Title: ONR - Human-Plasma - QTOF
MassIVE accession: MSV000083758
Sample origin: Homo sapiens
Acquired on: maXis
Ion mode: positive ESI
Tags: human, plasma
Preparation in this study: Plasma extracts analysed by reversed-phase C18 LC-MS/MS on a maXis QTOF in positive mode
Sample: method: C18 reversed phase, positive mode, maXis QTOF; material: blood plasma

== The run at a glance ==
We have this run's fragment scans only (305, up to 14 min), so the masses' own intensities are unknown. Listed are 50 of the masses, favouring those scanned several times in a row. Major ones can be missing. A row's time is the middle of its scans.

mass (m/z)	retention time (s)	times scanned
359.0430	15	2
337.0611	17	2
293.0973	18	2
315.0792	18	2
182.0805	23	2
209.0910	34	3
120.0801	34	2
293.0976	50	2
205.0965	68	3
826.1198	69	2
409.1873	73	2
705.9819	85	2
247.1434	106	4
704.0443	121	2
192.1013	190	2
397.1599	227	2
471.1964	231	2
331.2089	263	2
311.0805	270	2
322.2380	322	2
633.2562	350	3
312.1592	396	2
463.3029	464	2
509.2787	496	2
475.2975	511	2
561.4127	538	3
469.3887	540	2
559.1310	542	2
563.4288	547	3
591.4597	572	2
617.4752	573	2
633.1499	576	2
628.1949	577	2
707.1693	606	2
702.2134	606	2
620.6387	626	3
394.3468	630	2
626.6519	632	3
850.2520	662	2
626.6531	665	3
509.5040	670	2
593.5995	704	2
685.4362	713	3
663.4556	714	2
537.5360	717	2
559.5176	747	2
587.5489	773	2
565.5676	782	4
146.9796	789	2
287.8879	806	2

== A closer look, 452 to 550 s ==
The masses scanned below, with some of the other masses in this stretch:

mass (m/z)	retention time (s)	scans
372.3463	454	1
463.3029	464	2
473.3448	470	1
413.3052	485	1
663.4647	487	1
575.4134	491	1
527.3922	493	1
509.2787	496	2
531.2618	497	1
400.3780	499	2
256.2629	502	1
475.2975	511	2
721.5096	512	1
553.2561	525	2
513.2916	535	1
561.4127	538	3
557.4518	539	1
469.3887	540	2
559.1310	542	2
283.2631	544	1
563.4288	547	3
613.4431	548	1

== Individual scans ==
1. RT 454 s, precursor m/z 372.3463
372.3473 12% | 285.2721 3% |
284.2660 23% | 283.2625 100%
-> [M]+ of C22H46NO3; a weak lead is 2-hexadecanoyloxyethyl-(2-hydroxyethyl)-dimethylazanium, CCCCCCCCCCCCCCCC(=O)OCC[N+](C)(C)CCO or something close to it. Estimated probability 0.63.
Assigned peaks: 372.3473 precursor | 283.2625 C18H35O2+ loss of C4H11NO

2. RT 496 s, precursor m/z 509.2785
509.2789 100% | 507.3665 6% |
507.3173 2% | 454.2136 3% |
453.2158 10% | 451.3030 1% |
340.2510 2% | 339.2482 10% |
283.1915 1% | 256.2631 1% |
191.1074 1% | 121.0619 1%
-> Tentative composition C29H43NaO4P+. Another ion of the same compound would help confirm this.

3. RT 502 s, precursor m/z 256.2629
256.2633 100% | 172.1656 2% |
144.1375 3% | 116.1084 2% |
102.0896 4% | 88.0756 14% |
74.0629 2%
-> Ion C16H34NO+, likely [M+H]+ of C16H33NO; structure open. This scan alone may not settle the call. Estimated probability 0.87.
Assigned peaks: 256.2633 precursor | 144.1375 C8H18NO+ loss of C8H16 | 88.0756 C4H10NO+ loss of C12H24
Structure candidates for C16H33NO [M+H]+, most likely first: N-heptylnonanamide, CCCCCCCCC(=O)NCCCCCCC 0.39 | N-heptyl-7-methyloctanamide, CCCCCCCNC(=O)CCCCCC(C)C 0.12 | N-dodecylbutanamide, CCCCCCCCCCCCNC(=O)CCC 0.05 | other 0.44

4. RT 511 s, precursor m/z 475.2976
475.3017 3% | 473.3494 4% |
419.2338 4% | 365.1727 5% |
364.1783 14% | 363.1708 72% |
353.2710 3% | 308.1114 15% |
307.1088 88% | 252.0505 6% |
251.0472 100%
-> Ion C28H44O4P+, likely [M+H]+ of C28H43O4P; structure open. Estimated probability 0.90. Class: Organic phosphoric acids and derivatives.
Assigned peaks: 419.2338 C24H36O4P+ loss of C4H8 | 364.1783 C20H29O4P+• | 363.1708 C20H28O4P+ loss of C8H16 | 307.1088 C16H20O4P+ loss of C12H24

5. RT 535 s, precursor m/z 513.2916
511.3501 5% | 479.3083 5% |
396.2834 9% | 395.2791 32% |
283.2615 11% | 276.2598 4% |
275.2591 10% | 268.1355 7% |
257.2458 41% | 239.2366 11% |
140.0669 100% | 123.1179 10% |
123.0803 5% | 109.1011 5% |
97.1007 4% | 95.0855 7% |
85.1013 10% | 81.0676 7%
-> Small ions: 109.1011 C8H13+, 95.0855 C7H11+, 85.1013 C6H13+.

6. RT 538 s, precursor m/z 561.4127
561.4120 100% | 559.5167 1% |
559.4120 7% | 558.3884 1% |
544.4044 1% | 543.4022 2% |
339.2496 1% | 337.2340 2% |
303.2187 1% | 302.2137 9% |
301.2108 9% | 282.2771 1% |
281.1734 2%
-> Tentative composition C34H57O6+. This scan alone may not settle the call.

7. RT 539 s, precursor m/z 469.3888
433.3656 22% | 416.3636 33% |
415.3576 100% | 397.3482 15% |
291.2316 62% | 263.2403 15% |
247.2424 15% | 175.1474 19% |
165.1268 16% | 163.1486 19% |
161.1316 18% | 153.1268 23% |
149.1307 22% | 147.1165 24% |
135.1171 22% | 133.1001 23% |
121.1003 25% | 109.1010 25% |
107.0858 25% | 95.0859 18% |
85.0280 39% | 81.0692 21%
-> Tentative composition C28H53O5+. This scan alone may not settle the call. Estimated probability 0.83.
Assigned peaks: 433.3656 C28H49O3+ loss of 2 H2O | 415.3576 C28H47O2+ loss of 3 H2O | 247.2424 C18H31+ | 175.1474 C13H19+ | 165.1268 C11H17O+ | 161.1316 C12H17+ | 153.1268 C10H17O+ | 149.1307 C11H17+ | 147.1165 C11H15+ | 135.1171 C10H15+ | 133.1001 C10H13+ | 121.1003 C9H13+ | 109.1010 C8H13+ | 107.0858 C8H11+ | 95.0859 C7H11+ | 85.0280 C4H5O2+ | 81.0692 C6H9+
Structure candidates for C28H52O5 [M+H]+, most likely first: CC(CCCC(C)(O)CCCC(C)C(=O)O)CCCC1(C)CCC2CC(O)C(C)C(C)C2O1 0.10 | other 0.90

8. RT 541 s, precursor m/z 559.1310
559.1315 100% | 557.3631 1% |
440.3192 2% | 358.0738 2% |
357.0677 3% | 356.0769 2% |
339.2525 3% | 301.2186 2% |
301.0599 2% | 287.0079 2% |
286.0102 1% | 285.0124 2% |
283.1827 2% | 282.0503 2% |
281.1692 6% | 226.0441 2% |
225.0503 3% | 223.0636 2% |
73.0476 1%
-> Reads as siloxane background ion. This scan alone may not settle the call. Estimated probability 0.93.

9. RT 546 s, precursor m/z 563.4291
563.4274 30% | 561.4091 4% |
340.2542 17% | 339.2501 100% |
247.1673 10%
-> Tentative composition C32H60NaO6+. Estimated probability 0.59.

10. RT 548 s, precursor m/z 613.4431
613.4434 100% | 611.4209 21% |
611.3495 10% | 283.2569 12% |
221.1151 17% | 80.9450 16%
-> Tentative composition C36H62NaO6+.

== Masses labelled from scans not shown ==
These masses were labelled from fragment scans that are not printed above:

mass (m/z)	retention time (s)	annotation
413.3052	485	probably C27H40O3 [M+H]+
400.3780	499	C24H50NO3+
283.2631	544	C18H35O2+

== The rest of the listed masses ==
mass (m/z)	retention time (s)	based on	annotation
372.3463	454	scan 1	tentatively 2-hexadecanoyloxyethyl-(2-hydroxyethyl)-dimethylazanium or an isomer, C22H46NO3 [M]+
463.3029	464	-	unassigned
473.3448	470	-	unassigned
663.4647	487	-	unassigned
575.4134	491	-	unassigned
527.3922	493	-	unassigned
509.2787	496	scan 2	tentatively C29H43NaO4P+
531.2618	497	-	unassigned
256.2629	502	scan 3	probably C16H33NO [M+H]+
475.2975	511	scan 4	probably C28H43O4P [M+H]+
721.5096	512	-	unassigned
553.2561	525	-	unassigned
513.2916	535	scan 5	unassigned
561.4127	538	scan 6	tentatively C34H57O6+
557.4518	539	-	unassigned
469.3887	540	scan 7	tentatively C28H53O5+
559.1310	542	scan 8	probably a siloxane background ion
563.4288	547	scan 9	tentatively C32H60NaO6+
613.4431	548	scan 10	tentatively C36H62NaO6+